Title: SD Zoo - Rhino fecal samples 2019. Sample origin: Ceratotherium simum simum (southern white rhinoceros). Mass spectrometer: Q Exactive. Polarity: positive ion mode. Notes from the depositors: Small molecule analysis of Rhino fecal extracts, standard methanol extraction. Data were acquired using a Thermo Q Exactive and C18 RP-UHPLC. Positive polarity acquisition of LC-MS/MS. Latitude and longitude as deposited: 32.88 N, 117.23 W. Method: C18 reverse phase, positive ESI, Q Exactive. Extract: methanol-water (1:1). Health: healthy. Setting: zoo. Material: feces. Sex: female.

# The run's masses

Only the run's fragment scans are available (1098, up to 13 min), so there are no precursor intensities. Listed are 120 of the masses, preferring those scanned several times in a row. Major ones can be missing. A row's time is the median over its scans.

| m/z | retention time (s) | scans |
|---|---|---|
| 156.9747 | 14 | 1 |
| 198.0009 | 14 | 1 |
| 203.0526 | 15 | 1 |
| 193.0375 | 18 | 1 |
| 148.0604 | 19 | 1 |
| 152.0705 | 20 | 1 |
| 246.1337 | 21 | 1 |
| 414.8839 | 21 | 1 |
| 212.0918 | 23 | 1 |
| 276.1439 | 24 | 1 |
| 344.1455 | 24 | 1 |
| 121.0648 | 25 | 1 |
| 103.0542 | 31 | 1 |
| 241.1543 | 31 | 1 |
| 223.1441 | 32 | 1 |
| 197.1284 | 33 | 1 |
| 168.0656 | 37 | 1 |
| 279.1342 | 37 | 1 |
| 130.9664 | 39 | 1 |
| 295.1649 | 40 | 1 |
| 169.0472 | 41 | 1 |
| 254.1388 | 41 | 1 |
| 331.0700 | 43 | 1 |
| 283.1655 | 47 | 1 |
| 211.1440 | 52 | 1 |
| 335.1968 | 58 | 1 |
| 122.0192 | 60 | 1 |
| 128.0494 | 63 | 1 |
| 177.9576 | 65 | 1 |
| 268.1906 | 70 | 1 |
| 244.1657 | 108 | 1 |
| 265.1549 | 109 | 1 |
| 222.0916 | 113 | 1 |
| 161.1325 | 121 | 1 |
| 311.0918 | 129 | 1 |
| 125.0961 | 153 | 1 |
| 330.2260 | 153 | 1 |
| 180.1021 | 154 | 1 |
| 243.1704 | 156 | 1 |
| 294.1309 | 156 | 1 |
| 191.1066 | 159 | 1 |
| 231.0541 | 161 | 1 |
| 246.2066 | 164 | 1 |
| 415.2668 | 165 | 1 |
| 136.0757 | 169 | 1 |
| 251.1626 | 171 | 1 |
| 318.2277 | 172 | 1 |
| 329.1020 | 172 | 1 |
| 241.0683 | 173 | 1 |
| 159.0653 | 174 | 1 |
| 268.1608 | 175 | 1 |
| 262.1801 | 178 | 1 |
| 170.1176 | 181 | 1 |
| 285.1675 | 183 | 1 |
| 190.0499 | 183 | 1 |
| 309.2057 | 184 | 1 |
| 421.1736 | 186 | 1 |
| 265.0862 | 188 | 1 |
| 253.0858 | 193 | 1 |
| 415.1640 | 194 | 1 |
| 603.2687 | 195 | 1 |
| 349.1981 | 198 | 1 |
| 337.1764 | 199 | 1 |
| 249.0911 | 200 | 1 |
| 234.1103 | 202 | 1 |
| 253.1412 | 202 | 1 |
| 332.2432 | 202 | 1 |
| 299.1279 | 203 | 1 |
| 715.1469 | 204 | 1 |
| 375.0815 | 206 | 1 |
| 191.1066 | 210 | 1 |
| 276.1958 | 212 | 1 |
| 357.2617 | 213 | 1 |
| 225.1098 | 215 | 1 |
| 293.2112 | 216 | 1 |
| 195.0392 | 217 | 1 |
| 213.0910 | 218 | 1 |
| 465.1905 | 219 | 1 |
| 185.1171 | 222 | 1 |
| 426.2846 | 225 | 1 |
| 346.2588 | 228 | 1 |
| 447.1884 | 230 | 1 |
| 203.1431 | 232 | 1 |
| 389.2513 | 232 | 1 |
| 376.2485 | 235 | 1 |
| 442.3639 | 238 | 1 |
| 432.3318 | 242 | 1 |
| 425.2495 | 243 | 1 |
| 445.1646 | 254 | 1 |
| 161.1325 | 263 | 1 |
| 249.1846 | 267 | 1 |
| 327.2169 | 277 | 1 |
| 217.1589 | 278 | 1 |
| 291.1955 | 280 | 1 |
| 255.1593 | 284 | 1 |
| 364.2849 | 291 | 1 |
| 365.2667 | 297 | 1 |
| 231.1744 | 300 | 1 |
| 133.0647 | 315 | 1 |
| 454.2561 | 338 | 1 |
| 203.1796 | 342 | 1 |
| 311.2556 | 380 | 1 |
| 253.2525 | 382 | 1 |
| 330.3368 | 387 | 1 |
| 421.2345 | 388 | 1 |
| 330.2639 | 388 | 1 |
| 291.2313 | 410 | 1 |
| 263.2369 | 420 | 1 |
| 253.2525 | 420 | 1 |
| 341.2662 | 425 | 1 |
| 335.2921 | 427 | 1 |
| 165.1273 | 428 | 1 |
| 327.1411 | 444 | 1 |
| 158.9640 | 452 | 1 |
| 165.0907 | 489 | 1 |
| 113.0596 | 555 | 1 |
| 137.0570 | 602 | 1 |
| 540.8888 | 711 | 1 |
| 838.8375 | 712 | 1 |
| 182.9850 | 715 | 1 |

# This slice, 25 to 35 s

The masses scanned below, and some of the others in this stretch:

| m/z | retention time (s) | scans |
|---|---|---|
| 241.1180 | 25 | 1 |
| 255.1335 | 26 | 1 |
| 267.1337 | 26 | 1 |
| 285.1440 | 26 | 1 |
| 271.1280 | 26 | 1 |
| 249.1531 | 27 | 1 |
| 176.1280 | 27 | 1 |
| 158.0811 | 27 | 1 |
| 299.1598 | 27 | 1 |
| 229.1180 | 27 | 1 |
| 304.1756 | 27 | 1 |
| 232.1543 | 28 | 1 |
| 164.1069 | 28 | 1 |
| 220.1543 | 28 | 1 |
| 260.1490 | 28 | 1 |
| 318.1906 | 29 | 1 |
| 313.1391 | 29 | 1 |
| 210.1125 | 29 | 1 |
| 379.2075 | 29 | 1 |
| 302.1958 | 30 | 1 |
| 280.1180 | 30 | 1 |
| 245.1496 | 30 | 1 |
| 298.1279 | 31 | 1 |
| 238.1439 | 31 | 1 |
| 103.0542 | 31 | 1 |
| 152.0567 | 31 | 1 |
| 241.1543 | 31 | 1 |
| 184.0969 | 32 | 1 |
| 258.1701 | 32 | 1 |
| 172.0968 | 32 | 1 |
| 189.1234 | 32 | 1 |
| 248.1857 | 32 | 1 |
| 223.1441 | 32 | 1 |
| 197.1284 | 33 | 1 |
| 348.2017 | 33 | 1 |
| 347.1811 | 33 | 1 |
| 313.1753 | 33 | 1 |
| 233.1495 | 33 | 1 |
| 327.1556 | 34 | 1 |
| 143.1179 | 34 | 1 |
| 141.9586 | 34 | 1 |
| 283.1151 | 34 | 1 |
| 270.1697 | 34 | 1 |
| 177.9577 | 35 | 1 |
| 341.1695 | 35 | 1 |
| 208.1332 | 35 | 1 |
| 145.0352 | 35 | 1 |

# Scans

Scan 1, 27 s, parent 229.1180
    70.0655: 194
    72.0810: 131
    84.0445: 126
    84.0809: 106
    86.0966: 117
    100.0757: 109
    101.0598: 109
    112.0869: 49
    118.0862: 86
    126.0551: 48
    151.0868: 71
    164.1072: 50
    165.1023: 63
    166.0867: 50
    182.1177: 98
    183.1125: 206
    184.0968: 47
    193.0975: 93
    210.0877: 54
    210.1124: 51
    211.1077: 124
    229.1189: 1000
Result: Likely formula C10H16N2O4 ([M+H]+, ion C10H17N2O4+). Class: Carboxylic acids and derivatives.
Peak assignments:
- 70.0655 = C4H8N+ (loss of C6H9NO4)
- 72.0810 = C4H10N+ (loss of C6H7NO4)
- 84.0445 = C4H6NO+ (loss of C6H11NO3)
- 84.0809 = C5H10N+ (loss of C5H7NO4)
- 86.0966 = C5H12N+ (loss of C5H5NO4)
- 100.0757 = C5H10NO+ (loss of C5H7NO3)
- 101.0598 = C5H9O2+ (loss of C5H8N2O2)
- 118.0862 = C5H12NO2+ (loss of C5H5NO2)
- 126.0551 = C6H8NO2+ (loss of C4H9NO2)
- 151.0868 = C8H11N2O+ (loss of C2H6O3)
- 165.1023 = C9H13N2O+ (loss of CH2O2 + H2O)
- 166.0867 = C9H12NO2+ (loss of CH5NO2)
- 183.1125 = C9H15N2O2+ (loss of CH2O2)
- 184.0968 = C9H14NO3+ (loss of CH3NO)
- 193.0975 = C10H13N2O2+ (loss of 2 H2O)
- 211.1077 = C10H15N2O3+ (loss of H2O)
- 229.1189 = precursor

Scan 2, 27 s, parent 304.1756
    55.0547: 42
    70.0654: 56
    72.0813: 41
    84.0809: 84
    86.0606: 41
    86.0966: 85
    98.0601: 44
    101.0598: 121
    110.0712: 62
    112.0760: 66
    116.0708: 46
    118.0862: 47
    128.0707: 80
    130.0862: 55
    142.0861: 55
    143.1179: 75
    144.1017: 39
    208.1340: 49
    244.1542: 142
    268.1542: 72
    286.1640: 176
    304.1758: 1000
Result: Composition C14H26NO6+; not identified further.
Peak assignments:
- 55.0547 = C4H7+
- 70.0654 = C4H8N+
- 72.0813 = C4H10N+
- 84.0809 = C5H10N+
- 86.0606 = C4H8NO+
- 86.0966 = C5H12N+
- 98.0601 = C5H8NO+
- 101.0598 = C5H9O2+
- 112.0760 = C6H10NO+ (loss of C8H16O5)
- 116.0708 = C5H10NO2+ (loss of C9H16O4)
- 118.0862 = C5H12NO2+ (loss of C9H14O4)
- 128.0707 = C6H10NO2+ (loss of C8H16O4)
- 130.0862 = C6H12NO2+ (loss of C8H14O4)
- 142.0861 = C7H12NO2+ (loss of C7H14O4)
- 144.1017 = C7H14NO2+ (loss of C7H12O4)
- 208.1340 = C12H18NO2+
- 244.1542 = C12H22NO4+ (loss of C2H4O2)
- 268.1542 = C14H22NO4+ (loss of 2 H2O)
- 286.1640 = C14H24NO5+ (loss of H2O)
- 304.1758 = precursor

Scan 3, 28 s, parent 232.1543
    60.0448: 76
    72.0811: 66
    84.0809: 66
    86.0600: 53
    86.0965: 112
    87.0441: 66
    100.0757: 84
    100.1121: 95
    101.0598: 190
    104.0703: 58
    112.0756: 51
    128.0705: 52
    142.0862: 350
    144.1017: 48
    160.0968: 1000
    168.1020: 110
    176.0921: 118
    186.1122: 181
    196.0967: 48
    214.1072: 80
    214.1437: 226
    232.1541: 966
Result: Composition C11H22NO4+; not identified further.
Peak assignments:
- 60.0448 = C2H6NO+ (loss of C9H16O3)
- 72.0811 = C4H10N+ (loss of C7H12O4)
- 84.0809 = C5H10N+ (loss of C6H12O4)
- 86.0600 = C4H8NO+ (loss of C7H14O3)
- 86.0965 = C5H12N+ (loss of C6H10O4)
- 87.0441 = C4H7O2+ (loss of C7H15NO2)
- 100.0757 = C5H10NO+ (loss of C6H12O3)
- 100.1121 = C6H14N+ (loss of C5H8O4)
- 101.0598 = C5H9O2+ (loss of C6H13NO2)
- 104.0703 = C4H10NO2+ (loss of C7H12O2)
- 112.0756 = C6H10NO+ (loss of C5H12O3)
- 128.0705 = C6H10NO2+ (loss of C5H12O2)
- 142.0862 = C7H12NO2+ (loss of C4H10O2)
- 144.1017 = C7H14NO2+ (loss of C4H8O2)
- 160.0968 = C7H14NO3+ (loss of C4H8O)
- 168.1020 = C9H14NO2+
- 176.0921 = C7H14NO4+ (loss of C4H8)
- 186.1122 = C9H16NO3+ (loss of C2H6O)
- 214.1437 = C11H20NO3+ (loss of H2O)
- 232.1541 = precursor

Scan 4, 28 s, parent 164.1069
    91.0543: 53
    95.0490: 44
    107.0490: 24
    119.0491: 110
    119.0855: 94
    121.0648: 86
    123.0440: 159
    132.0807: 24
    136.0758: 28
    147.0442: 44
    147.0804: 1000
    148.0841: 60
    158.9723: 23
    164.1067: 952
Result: Composition C10H14NO+; not identified further.
Peak assignments:
- 91.0543 = C7H7+ (loss of C3H7NO)
- 95.0490 = C6H7O+ (loss of C4H7N)
- 119.0491 = C8H7O+ (loss of C2H7N)
- 119.0855 = C9H11+ (loss of CH3NO)
- 121.0648 = C8H9O+ (loss of C2H5N)
- 147.0804 = C10H11O+ (loss of NH3)
- 164.1067 = precursor

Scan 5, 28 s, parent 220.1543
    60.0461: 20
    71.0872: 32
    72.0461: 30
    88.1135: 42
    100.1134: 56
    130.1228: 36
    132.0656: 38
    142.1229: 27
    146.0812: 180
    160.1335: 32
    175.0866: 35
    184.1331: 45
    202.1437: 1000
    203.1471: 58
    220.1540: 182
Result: Likely formula C10H21NO4 ([M+H]+, ion C10H22NO4+).
Peak assignments:
- 146.0812 = C6H12NO3+ (loss of C4H10O)
- 184.1331 = C10H18NO2+ (loss of 2 H2O)
- 202.1437 = C10H20NO3+ (loss of H2O)
- 220.1540 = precursor

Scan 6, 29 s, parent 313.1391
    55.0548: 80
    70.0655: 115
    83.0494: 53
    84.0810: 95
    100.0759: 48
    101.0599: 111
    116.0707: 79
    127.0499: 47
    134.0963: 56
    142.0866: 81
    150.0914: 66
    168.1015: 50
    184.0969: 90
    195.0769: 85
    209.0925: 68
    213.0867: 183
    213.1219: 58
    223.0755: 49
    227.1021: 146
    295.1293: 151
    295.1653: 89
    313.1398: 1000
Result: Ion formula probably C14H21N2O6+.
Peak assignments:
- 55.0548 = C4H7+
- 70.0655 = C4H8N+
- 83.0494 = C5H7O+
- 84.0810 = C5H10N+
- 100.0759 = C5H10NO+
- 101.0599 = C5H9O2+
- 116.0707 = C5H10NO2+ (loss of C9H11NO4)
- 127.0499 = C5H7N2O2+ (loss of C9H14O4)
- 134.0963 = C9H12N+ (loss of C5H9NO6)
- 142.0866 = C7H12NO2+ (loss of C7H9NO4)
- 150.0914 = C9H12NO+ (loss of C5H9NO5)
- 168.1015 = C9H14NO2+ (loss of C5H7NO4)
- 184.0969 = C9H14NO3+ (loss of C5H7NO3)
- 195.0769 = C9H11N2O3+ (loss of C5H10O3)
- 209.0925 = C10H13N2O3+ (loss of C4H8O3)
- 213.0867 = C9H13N2O4+ (loss of C5H8O2)
- 227.1021 = C10H15N2O4+ (loss of C4H6O2)
- 295.1293 = C14H19N2O5+ (loss of H2O)
- 313.1398 = precursor

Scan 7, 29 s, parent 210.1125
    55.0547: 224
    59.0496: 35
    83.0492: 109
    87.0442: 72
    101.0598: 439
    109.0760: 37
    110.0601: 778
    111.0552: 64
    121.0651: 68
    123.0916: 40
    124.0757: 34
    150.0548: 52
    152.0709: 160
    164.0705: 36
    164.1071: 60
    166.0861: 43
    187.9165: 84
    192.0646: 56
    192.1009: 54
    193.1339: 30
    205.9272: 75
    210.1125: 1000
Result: Composition C11H16NO3+; not identified further.
Peak assignments:
- 55.0547 = C4H7+ (loss of C7H9NO3)
- 59.0496 = C3H7O+ (loss of C8H9NO2)
- 83.0492 = C5H7O+ (loss of C6H9NO2)
- 87.0442 = C4H7O2+ (loss of C7H9NO)
- 101.0598 = C5H9O2+ (loss of C6H7NO)
- 110.0601 = C6H8NO+ (loss of C5H8O2)
- 121.0651 = C8H9O+ (loss of C3H7NO2)
- 124.0757 = C7H10NO+ (loss of C4H6O2)
- 150.0548 = C8H8NO2+ (loss of C3H8O)
- 152.0709 = C8H10NO2+ (loss of C3H6O)
- 164.0705 = C9H10NO2+ (loss of C2H6O)
- 164.1071 = C10H14NO+ (loss of CH2O2)
- 166.0861 = C9H12NO2+ (loss of C2H4O)
- 210.1125 = precursor

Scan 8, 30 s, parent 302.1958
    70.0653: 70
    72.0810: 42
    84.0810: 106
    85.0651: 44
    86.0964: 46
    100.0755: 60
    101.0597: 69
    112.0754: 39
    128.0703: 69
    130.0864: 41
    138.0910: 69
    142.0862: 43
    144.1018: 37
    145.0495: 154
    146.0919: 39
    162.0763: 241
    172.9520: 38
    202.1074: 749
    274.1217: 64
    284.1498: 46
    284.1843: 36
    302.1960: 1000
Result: Likely formula C15H27NO5 ([M+H]+, ion C15H28NO5+).
Peak assignments:
- 70.0653 = C4H8N+
- 72.0810 = C4H10N+
- 84.0810 = C5H10N+
- 85.0651 = C5H9O+
- 86.0964 = C5H12N+
- 100.0755 = C5H10NO+
- 101.0597 = C5H9O2+
- 112.0754 = C6H10NO+ (loss of C9H18O4)
- 128.0703 = C6H10NO2+ (loss of C9H18O3)
- 130.0864 = C6H12NO2+ (loss of C9H16O3)
- 138.0910 = C8H12NO+ (loss of C7H16O4)
- 142.0862 = C7H12NO2+ (loss of C8H16O3)
- 144.1018 = C7H14NO2+ (loss of C8H14O3)
- 145.0495 = C6H9O4+ (loss of C9H19NO)
- 162.0763 = C6H12NO4+ (loss of C9H16O)
- 202.1074 = C9H16NO4+ (loss of C6H12O)
- 302.1960 = precursor

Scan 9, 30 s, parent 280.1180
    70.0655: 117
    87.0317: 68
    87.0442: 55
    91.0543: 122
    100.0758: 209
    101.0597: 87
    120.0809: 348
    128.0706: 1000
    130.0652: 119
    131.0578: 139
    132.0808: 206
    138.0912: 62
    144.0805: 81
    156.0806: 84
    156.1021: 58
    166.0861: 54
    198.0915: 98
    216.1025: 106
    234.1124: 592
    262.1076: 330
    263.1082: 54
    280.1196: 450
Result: Composition C14H18NO5+; not identified further.
Peak assignments:
- 70.0655 = C4H8N+
- 87.0442 = C4H7O2+ (loss of C10H11NO3)
- 91.0543 = C7H7+ (loss of C7H11NO5)
- 100.0758 = C5H10NO+ (loss of C9H8O4)
- 101.0597 = C5H9O2+ (loss of C9H9NO3)
- 120.0809 = C8H10N+ (loss of C6H8O5)
- 128.0706 = C6H10NO2+ (loss of C8H8O3)
- 130.0652 = C9H8N+ (loss of C5H10O5)
- 132.0808 = C9H10N+ (loss of C5H8O5)
- 138.0912 = C8H12NO+ (loss of C6H6O4)
- 144.0805 = C10H10N+ (loss of C4H8O5)
- 156.0806 = C11H10N+ (loss of C3H8O5)
- 156.1021 = C8H14NO2+ (loss of C6H4O3)
- 166.0861 = C9H12NO2+ (loss of C5H6O3)
- 198.0915 = C13H12NO+
- 216.1025 = C13H14NO2+ (loss of CH2O2 + H2O)
- 234.1124 = C13H16NO3+ (loss of CH2O2)
- 262.1076 = C14H16NO4+ (loss of H2O)
- 280.1196 = precursor

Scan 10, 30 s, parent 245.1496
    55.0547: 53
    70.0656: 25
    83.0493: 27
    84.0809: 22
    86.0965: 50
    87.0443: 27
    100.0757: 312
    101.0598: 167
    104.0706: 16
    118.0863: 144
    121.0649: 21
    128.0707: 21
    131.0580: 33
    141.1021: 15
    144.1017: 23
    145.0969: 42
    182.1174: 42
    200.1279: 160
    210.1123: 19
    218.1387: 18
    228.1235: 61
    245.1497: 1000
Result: Composition C11H21N2O4+; not identified further.
Peak assignments:
- 55.0547 = C4H7+ (loss of C7H14N2O4)
- 70.0656 = C4H8N+ (loss of C7H13NO4)
- 83.0493 = C5H7O+ (loss of C6H14N2O3)
- 84.0809 = C5H10N+ (loss of C6H11NO4)
- 86.0965 = C5H12N+ (loss of C6H9NO4)
- 87.0443 = C4H7O2+ (loss of C7H14N2O2)
- 100.0757 = C5H10NO+ (loss of C6H11NO3)
- 101.0598 = C5H9O2+ (loss of C6H12N2O2)
- 104.0706 = C4H10NO2+ (loss of C7H11NO2)
- 118.0863 = C5H12NO2+ (loss of C6H9NO2)
- 121.0649 = C8H9O+
- 128.0707 = C6H10NO2+ (loss of C5H11NO2)
- 141.1021 = C7H13N2O+ (loss of C4H8O3)
- 144.1017 = C7H14NO2+ (loss of C4H7NO2)
- 145.0969 = C6H13N2O2+ (loss of C5H8O2)
- 182.1174 = C10H16NO2+ (loss of CH5NO2)
- 200.1279 = C10H18NO3+ (loss of CH3NO)
- 210.1123 = C11H16NO3+ (loss of H2O + NH3)
- 218.1387 = C10H20NO4+ (loss of HCN)
- 228.1235 = C11H18NO4+ (loss of NH3)
- 245.1497 = precursor

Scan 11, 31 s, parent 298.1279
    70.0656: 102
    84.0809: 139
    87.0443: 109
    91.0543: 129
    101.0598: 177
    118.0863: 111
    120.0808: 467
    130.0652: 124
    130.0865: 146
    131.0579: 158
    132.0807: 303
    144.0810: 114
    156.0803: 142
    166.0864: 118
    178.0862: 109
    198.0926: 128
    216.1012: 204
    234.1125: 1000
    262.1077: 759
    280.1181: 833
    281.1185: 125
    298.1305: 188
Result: Likely formula C14H19NO6 ([M+H]+, ion C14H20NO6+).
Structure candidates for C14H19NO6 [M+H]+, most likely first:
- 24% O=C(O)C(Cc1ccccc1)NCC1(O)OCC(O)C1O
- 19% O=C(O)C(Cc1ccccc1)NCC(=O)C(O)C(O)CO
- 57% something else
Peak assignments:
- 70.0656 = C4H8N+
- 84.0809 = C5H10N+
- 87.0443 = C4H7O2+
- 91.0543 = C7H7+
- 101.0598 = C5H9O2+ (loss of C9H11NO4)
- 118.0863 = C5H12NO2+ (loss of C9H8O4)
- 120.0808 = C8H10N+ (loss of C6H10O6)
- 130.0652 = C9H8N+ (loss of C5H12O6)
- 130.0865 = C6H12NO2+ (loss of C8H8O4)
- 132.0807 = C9H10N+ (loss of C5H10O6)
- 144.0810 = C10H10N+ (loss of C4H10O6)
- 156.0803 = C11H10N+
- 166.0864 = C9H12NO2+ (loss of C5H8O4)
- 178.0862 = C10H12NO2+ (loss of C4H8O4)
- 216.1012 = C13H14NO2+
- 234.1125 = C13H16NO3+ (loss of CH2O2 + H2O)
- 262.1077 = C14H16NO4+ (loss of 2 H2O)
- 280.1181 = C14H18NO5+ (loss of H2O)
- 298.1305 = precursor

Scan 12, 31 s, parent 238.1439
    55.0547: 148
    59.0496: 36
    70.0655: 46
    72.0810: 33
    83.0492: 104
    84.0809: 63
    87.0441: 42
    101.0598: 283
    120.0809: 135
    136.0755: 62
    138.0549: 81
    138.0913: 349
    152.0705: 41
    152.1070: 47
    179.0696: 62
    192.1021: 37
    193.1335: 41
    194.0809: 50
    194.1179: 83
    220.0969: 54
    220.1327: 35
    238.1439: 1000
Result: Composition C13H20NO3+; not identified further.
Structure candidates for C13H19NO3 [M+H]+, most likely first:
- 7% 7-Angelylretronecine, CC=C(C)C(=O)OC1CCN2CC=C(CO)C12
- 4% CC=C(C)C(=O)OCC1=CCC2CCC(O)N12
- 89% something else
Peak assignments:
- 55.0547 = C4H7+ (loss of C9H13NO3)
- 59.0496 = C3H7O+ (loss of C10H13NO2)
- 70.0655 = C4H8N+ (loss of C9H12O3)
- 72.0810 = C4H10N+ (loss of C9H10O3)
- 83.0492 = C5H7O+ (loss of C8H13NO2)
- 84.0809 = C5H10N+ (loss of C8H10O3)
- 87.0441 = C4H7O2+ (loss of C9H13NO)
- 101.0598 = C5H9O2+ (loss of C8H11NO)
- 120.0809 = C8H10N+ (loss of C5H10O3)
- 136.0755 = C8H10NO+ (loss of C5H10O2)
- 138.0549 = C7H8NO2+ (loss of C6H12O)
- 138.0913 = C8H12NO+ (loss of C5H8O2)
- 152.0705 = C8H10NO2+ (loss of C5H10O)
- 152.1070 = C9H14NO+ (loss of C4H6O2)
- 179.0696 = C10H11O3+ (loss of C3H9N)
- 192.1021 = C11H14NO2+ (loss of C2H6O)
- 194.0809 = C10H12NO3+ (loss of C3H8)
- 194.1179 = C11H16NO2+ (loss of C2H4O)
- 220.1327 = C13H18NO2+ (loss of H2O)
- 238.1439 = precursor

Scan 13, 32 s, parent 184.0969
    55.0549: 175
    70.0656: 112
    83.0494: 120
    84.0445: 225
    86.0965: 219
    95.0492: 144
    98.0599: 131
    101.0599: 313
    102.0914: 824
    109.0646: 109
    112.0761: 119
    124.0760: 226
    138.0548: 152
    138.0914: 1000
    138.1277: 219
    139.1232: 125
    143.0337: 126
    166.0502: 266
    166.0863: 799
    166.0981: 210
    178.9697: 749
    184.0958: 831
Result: Composition C9H14NO3+; not identified further.
Peak assignments:
- 55.0549 = C4H7+ (loss of C5H7NO3)
- 70.0656 = C4H8N+ (loss of C5H6O3)
- 83.0494 = C5H7O+ (loss of C4H7NO2)
- 84.0445 = C4H6NO+ (loss of C5H8O2)
- 86.0965 = C5H12N+ (loss of C4H2O3)
- 95.0492 = C6H7O+ (loss of C3H7NO2)
- 98.0599 = C5H8NO+ (loss of C4H6O2)
- 101.0599 = C5H9O2+ (loss of C4H5NO)
- 102.0914 = C5H12NO+ (loss of C4H2O2)
- 109.0646 = C7H9O+ (loss of C2H5NO2)
- 112.0761 = C6H10NO+ (loss of C3H4O2)
- 124.0760 = C7H10NO+ (loss of C2H4O2)
- 138.0548 = C7H8NO2+ (loss of C2H6O)
- 138.0914 = C8H12NO+ (loss of CH2O2)
- 166.0863 = C9H12NO2+ (loss of H2O)
- 184.0958 = precursor

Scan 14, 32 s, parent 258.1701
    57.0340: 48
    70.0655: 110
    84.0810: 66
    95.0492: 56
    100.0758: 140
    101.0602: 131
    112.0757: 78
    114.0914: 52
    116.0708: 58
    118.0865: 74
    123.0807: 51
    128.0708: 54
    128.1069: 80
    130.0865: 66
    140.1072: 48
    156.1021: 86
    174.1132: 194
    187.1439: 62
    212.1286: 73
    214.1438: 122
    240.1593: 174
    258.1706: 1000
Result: Composition C13H24NO4+; not identified further.
Peak assignments:
- 57.0340 = C3H5O+
- 70.0655 = C4H8N+ (loss of C9H16O4)
- 84.0810 = C5H10N+ (loss of C8H14O4)
- 95.0492 = C6H7O+ (loss of C7H17NO3)
- 100.0758 = C5H10NO+ (loss of C8H14O3)
- 101.0602 = C5H9O2+ (loss of C8H15NO2)
- 112.0757 = C6H10NO+ (loss of C7H14O3)
- 114.0914 = C6H12NO+ (loss of C7H12O3)
- 116.0708 = C5H10NO2+ (loss of C8H14O2)
- 118.0865 = C5H12NO2+ (loss of C8H12O2)
- 123.0807 = C8H11O+ (loss of C5H13NO3)
- 128.0708 = C6H10NO2+ (loss of C7H14O2)
- 128.1069 = C7H14NO+ (loss of C6H10O3)
- 130.0865 = C6H12NO2+ (loss of C7H12O2)
- 140.1072 = C8H14NO+ (loss of C5H10O3)
- 156.1021 = C8H14NO2+ (loss of C5H10O2)
- 174.1132 = C8H16NO3+ (loss of C5H8O)
- 212.1286 = C11H18NO3+ (loss of C2H6O)
- 214.1438 = C11H20NO3+ (loss of C2H4O)
- 240.1593 = C13H22NO3+ (loss of H2O)
- 258.1706 = precursor

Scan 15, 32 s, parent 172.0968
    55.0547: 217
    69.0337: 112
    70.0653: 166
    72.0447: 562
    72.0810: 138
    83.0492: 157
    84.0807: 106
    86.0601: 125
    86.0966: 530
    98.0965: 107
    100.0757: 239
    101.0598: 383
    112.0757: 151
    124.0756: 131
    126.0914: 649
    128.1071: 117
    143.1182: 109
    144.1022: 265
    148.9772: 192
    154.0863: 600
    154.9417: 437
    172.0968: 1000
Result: Likely formula C8H13NO3 ([M+H]+, ion C8H14NO3+).
Peak assignments:
- 55.0547 = C4H7+ (loss of C4H7NO3)
- 69.0337 = C4H5O+ (loss of C4H9NO2)
- 70.0653 = C4H8N+ (loss of C4H6O3)
- 72.0447 = C3H6NO+ (loss of C5H8O2)
- 72.0810 = C4H10N+ (loss of C4H4O3)
- 83.0492 = C5H7O+ (loss of C3H7NO2)
- 84.0807 = C5H10N+ (loss of C3H4O3)
- 86.0601 = C4H8NO+ (loss of C4H6O2)
- 86.0966 = C5H12N+ (loss of C3H2O3)
- 98.0965 = C6H12N+ (loss of C2H2O3)
- 100.0757 = C5H10NO+ (loss of C3H4O2)
- 101.0598 = C5H9O2+ (loss of C3H5NO)
- 112.0757 = C6H10NO+ (loss of C2H4O2)
- 124.0756 = C7H10NO+ (loss of CH4O2)
- 126.0914 = C7H12NO+ (loss of CH2O2)
- 128.1071 = C7H14NO+ (loss of CO2)
- 144.1022 = C7H14NO2+ (loss of CO)
- 154.0863 = C8H12NO2+ (loss of H2O)
- 172.0968 = precursor

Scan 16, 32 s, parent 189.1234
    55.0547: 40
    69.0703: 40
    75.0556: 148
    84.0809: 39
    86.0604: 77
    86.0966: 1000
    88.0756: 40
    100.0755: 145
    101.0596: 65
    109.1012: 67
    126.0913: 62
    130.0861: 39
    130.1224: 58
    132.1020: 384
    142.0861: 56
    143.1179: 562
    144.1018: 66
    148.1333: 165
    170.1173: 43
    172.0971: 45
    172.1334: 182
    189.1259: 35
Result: Appears at about the same time as scan 15, and the two masses fit one molecule, C8H13NO3, as [M+H]+ there and [M+NH4]+ here. So this ion is probably C8H17N2O3+.
Structure candidates for C8H16N2O3 [M+H]+, most likely first:
- 17% Gly-Ile, CCC(C)C(NC(=O)CN)C(=O)O
- 9% Gly-Leu, CC(C)CC(NC(=O)CN)C(=O)O
- 74% something else
Peak assignments:
- 75.0556 = C2H7N2O+ (loss of C6H10O2)
- 86.0604 = C4H8NO+ (loss of C4H9NO2)
- 86.0966 = C5H12N+ (loss of C3H5NO3)
- 88.0756 = C4H10NO+ (loss of C4H7NO2)
- 100.0755 = C5H10NO+ (loss of C3H7NO2)
- 101.0596 = C5H9O2+ (loss of C3H8N2O)
- 126.0913 = C7H12NO+ (loss of CH5NO2)
- 130.1224 = C7H16NO+ (loss of CHNO2)
- 132.1020 = C6H14NO2+ (loss of C2H3NO)
- 142.0861 = C7H12NO2+ (loss of CH5NO)
- 143.1179 = C7H15N2O+ (loss of CH2O2)
- 144.1018 = C7H14NO2+ (loss of CH3NO)
- 172.0971 = C8H14NO3+ (loss of NH3)

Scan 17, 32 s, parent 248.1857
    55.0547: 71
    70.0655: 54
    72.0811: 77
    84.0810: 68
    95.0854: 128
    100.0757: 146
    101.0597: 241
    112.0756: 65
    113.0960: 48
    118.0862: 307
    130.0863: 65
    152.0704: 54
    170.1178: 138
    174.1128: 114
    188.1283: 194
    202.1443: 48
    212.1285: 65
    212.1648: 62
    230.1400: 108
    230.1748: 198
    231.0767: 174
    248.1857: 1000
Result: Composition C12H26NO4+; not identified further.
Peak assignments:
- 55.0547 = C4H7+ (loss of C8H19NO4)
- 70.0655 = C4H8N+ (loss of C8H18O4)
- 72.0811 = C4H10N+ (loss of C8H16O4)
- 84.0810 = C5H10N+ (loss of C7H16O4)
- 95.0854 = C7H11+
- 100.0757 = C5H10NO+ (loss of C7H16O3)
- 101.0597 = C5H9O2+ (loss of C7H17NO2)
- 112.0756 = C6H10NO+
- 113.0960 = C7H13O+ (loss of C5H13NO3)
- 118.0862 = C5H12NO2+ (loss of C7H14O2)
- 130.0863 = C6H12NO2+ (loss of C6H14O2)
- 170.1178 = C9H16NO2+
- 174.1128 = C8H16NO3+ (loss of C4H10O)
- 188.1283 = C9H18NO3+ (loss of C3H8O)
- 202.1443 = C10H20NO3+ (loss of C2H6O)
- 212.1648 = C12H22NO2+ (loss of 2 H2O)
- 230.1748 = C12H24NO3+ (loss of H2O)
- 248.1857 = precursor

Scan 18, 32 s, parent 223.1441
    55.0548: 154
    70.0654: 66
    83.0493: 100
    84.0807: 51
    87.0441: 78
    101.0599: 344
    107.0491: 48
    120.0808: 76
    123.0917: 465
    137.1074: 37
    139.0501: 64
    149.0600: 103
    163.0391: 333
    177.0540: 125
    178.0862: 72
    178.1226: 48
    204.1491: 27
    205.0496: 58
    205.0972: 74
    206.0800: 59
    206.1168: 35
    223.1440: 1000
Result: Ion formula probably C12H19N2O2+. A better scan would help confirm this.
Peak assignments:
- 55.0548 = C4H7+ (loss of C8H12N2O2)
- 70.0654 = C4H8N+ (loss of C8H11NO2)
- 83.0493 = C5H7O+ (loss of C7H12N2O)
- 84.0807 = C5H10N+ (loss of C7H9NO2)
- 87.0441 = C4H7O2+ (loss of C8H12N2)
- 101.0599 = C5H9O2+ (loss of C7H10N2)
- 107.0491 = C7H7O+ (loss of C5H12N2O)
- 120.0808 = C8H10N+ (loss of C4H9NO2)
- 123.0917 = C7H11N2+ (loss of C5H8O2)
- 137.1074 = C8H13N2+ (loss of C4H6O2)
- 139.0501 = C6H7N2O2+ (loss of C6H12)
- 149.0600 = C9H9O2+ (loss of C3H10N2)
- 178.0862 = C10H12NO2+ (loss of C2H7N)
- 178.1226 = C11H16NO+ (loss of CH3NO)
- 206.1168 = C12H16NO2+ (loss of NH3)
- 223.1440 = precursor

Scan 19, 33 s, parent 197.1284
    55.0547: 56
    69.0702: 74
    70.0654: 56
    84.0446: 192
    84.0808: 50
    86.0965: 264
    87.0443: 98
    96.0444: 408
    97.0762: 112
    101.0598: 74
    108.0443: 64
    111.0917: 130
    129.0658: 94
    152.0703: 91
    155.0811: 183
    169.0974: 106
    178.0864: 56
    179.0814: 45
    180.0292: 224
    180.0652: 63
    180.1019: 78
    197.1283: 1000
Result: Likely formula C10H16N2O2 ([M+H]+, ion C10H17N2O2+).
Structure candidates for C10H16N2O2 [M+H]+, most likely first:
- 35% Fasoracetam, O=C1CCC(C(=O)N2CCCCC2)N1
- 65% something else
Peak assignments:
- 55.0547 = C4H7+ (loss of C6H10N2O2)
- 69.0702 = C5H9+ (loss of C5H8N2O2)
- 70.0654 = C4H8N+ (loss of C6H9NO2)
- 84.0446 = C4H6NO+ (loss of C6H11NO)
- 84.0808 = C5H10N+ (loss of C5H7NO2)
- 86.0965 = C5H12N+ (loss of C5H5NO2)
- 87.0443 = C4H7O2+ (loss of C6H10N2)
- 96.0444 = C5H6NO+ (loss of C5H11NO)
- 97.0762 = C5H9N2+ (loss of C5H8O2)
- 101.0598 = C5H9O2+ (loss of C5H8N2)
- 108.0443 = C6H6NO+ (loss of C4H11NO)
- 111.0917 = C6H11N2+ (loss of C4H6O2)
- 129.0658 = C5H9N2O2+ (loss of C5H8)
- 152.0703 = C8H10NO2+ (loss of C2H7N)
- 155.0811 = C7H11N2O2+ (loss of C3H6)
- 169.0974 = C8H13N2O2+ (loss of C2H4)
- 180.1019 = C10H14NO2+ (loss of NH3)
- 197.1283 = precursor

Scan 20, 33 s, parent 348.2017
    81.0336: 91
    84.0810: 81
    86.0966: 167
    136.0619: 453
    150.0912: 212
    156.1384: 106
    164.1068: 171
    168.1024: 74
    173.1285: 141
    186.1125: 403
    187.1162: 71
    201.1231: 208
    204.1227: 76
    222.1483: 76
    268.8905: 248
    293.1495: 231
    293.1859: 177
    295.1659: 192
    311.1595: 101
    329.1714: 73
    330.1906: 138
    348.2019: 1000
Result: Mass differences fit H2O to 330.1906. Fragments with one fitting formula: 173.1285 C8H17N2O2+, 168.1024 C9H14NO2+, 156.1384 C9H18NO+, 136.0619 C5H6N5+, 86.0966 C5H12N+, 84.0810 C5H10N+, 81.0336 C5H5O+. Possible markers: 136.0619 (protonated adenine), 86.0966 (leucine or isoleucine immonium), 84.0810 (lysine or pipecolate immonium).

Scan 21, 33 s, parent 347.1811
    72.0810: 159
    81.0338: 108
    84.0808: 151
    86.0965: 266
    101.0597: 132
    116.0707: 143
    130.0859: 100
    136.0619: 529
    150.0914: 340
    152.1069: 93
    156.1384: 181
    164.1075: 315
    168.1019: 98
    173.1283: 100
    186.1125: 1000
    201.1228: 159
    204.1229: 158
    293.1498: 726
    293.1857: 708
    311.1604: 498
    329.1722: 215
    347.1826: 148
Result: Likely formula C15H26N2O7 ([M+H]+, ion C15H27N2O7+).
Peak assignments:
- 72.0810 = C4H10N+
- 81.0338 = C5H5O+
- 84.0808 = C5H10N+
- 86.0965 = C5H12N+
- 101.0597 = C5H9O2+
- 116.0707 = C5H10NO2+
- 130.0859 = C6H12NO2+
- 150.0914 = C9H12NO+ (loss of C6H15NO6)
- 152.1069 = C9H14NO+ (loss of C6H13NO6)
- 156.1384 = C9H18NO+ (loss of C6H9NO6)
- 164.1075 = C10H14NO+ (loss of C5H13NO6)
- 168.1019 = C9H14NO2+ (loss of C6H13NO5)
- 173.1283 = C8H17N2O2+ (loss of C7H10O5)
- 186.1125 = C9H16NO3+ (loss of C6H11NO4)
- 201.1228 = C9H17N2O3+ (loss of C6H10O4)
- 204.1229 = C9H18NO4+ (loss of C6H9NO3)
- 293.1498 = C15H21N2O4+ (loss of 3 H2O)
- 311.1604 = C15H23N2O5+ (loss of 2 H2O)
- 347.1826 = precursor

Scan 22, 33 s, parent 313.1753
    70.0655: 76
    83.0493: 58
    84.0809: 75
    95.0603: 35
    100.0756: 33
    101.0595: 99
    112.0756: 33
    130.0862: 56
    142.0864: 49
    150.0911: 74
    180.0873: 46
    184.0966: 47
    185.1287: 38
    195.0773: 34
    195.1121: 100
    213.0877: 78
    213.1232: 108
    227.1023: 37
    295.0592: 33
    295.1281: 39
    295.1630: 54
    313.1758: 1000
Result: Ion formula probably C15H25N2O5+.
Peak assignments:
- 70.0655 = C4H8N+
- 83.0493 = C5H7O+
- 84.0809 = C5H10N+
- 95.0603 = C5H7N2+
- 100.0756 = C5H10NO+
- 101.0595 = C5H9O2+
- 112.0756 = C6H10NO+
- 130.0862 = C6H12NO2+ (loss of C9H13NO3)
- 142.0864 = C7H12NO2+ (loss of C8H13NO3)
- 150.0911 = C9H12NO+ (loss of C6H13NO4)
- 180.0873 = C6H14NO5+ (loss of C9H11N)
- 184.0966 = C9H14NO3+ (loss of C6H11NO2)
- 185.1287 = C9H17N2O2+ (loss of C6H8O3)
- 195.0773 = C9H11N2O3+ (loss of C6H14O2)
- 195.1121 = C10H15N2O2+ (loss of C5H10O3)
- 213.0877 = C9H13N2O4+ (loss of C6H12O)
- 213.1232 = C10H17N2O3+ (loss of C5H8O2)
- 227.1023 = C10H15N2O4+ (loss of C5H10O)
- 313.1758 = precursor

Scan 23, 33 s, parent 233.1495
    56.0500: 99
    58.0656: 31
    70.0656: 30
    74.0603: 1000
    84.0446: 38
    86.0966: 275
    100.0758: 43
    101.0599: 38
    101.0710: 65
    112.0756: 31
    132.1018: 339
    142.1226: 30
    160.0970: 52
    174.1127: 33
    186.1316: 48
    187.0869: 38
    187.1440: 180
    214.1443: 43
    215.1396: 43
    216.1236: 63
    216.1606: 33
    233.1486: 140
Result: Likely formula C10H20N2O4 ([M+H]+, ion C10H21N2O4+).
Peak assignments:
- 56.0500 = C3H6N+ (loss of C7H15NO4)
- 74.0603 = C3H8NO+ (loss of C7H13NO3)
- 86.0966 = C5H12N+ (loss of C5H9NO4)
- 100.0758 = C5H10NO+ (loss of C5H11NO3)
- 101.0710 = C4H9N2O+ (loss of C6H12O3)
- 132.1018 = C6H14NO2+ (loss of C4H7NO2)
- 160.0970 = C7H14NO3+ (loss of C3H7NO)
- 187.1440 = C9H19N2O2+ (loss of CH2O2)
- 215.1396 = C10H19N2O3+ (loss of H2O)
- 216.1236 = C10H18NO4+ (loss of NH3)
- 233.1486 = precursor

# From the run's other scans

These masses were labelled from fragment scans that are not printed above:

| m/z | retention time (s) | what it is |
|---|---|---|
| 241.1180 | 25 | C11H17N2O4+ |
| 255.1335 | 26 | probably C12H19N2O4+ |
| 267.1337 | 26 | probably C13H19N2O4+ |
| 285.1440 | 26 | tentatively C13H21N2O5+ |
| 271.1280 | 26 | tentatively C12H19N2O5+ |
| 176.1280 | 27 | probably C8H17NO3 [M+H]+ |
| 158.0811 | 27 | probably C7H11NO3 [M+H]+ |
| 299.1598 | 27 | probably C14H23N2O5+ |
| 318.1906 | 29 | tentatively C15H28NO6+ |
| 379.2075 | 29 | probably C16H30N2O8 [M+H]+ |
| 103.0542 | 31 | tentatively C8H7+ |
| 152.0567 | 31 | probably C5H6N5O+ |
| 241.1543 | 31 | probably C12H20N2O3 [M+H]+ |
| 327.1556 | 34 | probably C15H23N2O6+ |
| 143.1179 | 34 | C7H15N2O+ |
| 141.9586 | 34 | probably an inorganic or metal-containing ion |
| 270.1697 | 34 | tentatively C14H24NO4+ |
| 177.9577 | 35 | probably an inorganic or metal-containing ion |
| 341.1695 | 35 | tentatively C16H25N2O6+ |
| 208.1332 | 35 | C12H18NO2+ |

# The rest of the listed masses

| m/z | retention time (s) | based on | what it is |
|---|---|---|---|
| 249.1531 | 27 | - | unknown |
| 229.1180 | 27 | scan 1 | probably C10H16N2O4 [M+H]+ |
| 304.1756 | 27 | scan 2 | C14H26NO6+ |
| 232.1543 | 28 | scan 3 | C11H22NO4+ |
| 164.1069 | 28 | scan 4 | C10H14NO+ |
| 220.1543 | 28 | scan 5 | probably C10H21NO4 [M+H]+ |
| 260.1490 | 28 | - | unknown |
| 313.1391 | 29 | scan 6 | tentatively C14H21N2O6+ |
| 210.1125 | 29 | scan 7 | C11H16NO3+ |
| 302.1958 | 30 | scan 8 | probably C15H27NO5 [M+H]+ |
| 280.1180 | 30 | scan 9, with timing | probably [M+H-H2O]+ of the molecule that gives 298.1279 (C14H19NO6) |
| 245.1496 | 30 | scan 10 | C11H21N2O4+ |
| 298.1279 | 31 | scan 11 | probably C14H19NO6 [M+H]+ |
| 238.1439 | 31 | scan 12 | C13H20NO3+ |
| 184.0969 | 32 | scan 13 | C9H14NO3+ |
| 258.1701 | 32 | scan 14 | C13H24NO4+ |
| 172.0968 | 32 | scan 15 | probably C8H13NO3 [M+H]+ |
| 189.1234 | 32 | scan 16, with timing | probably [M+NH4]+ of the molecule that gives 172.0968 (C8H13NO3) |
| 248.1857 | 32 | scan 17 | C12H26NO4+ |
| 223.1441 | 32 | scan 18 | tentatively C12H19N2O2+ |
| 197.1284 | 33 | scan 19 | probably C10H16N2O2 [M+H]+ |
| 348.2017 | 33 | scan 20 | unknown |
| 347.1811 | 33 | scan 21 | probably C15H26N2O7 [M+H]+ |
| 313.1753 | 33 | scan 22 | tentatively C15H25N2O5+ |
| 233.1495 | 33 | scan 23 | probably C10H20N2O4 [M+H]+ |
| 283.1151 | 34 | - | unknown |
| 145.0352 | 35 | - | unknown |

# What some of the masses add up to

- At 31 s, 2 masses probably come from one molecule, C14H19NO6: 298.1279 [M+H]+ and 280.1180 [M+H-H2O]+.
- At 32 s, 2 masses probably come from one molecule, C8H13NO3: 172.0968 [M+H]+ and 189.1234 [M+NH4]+.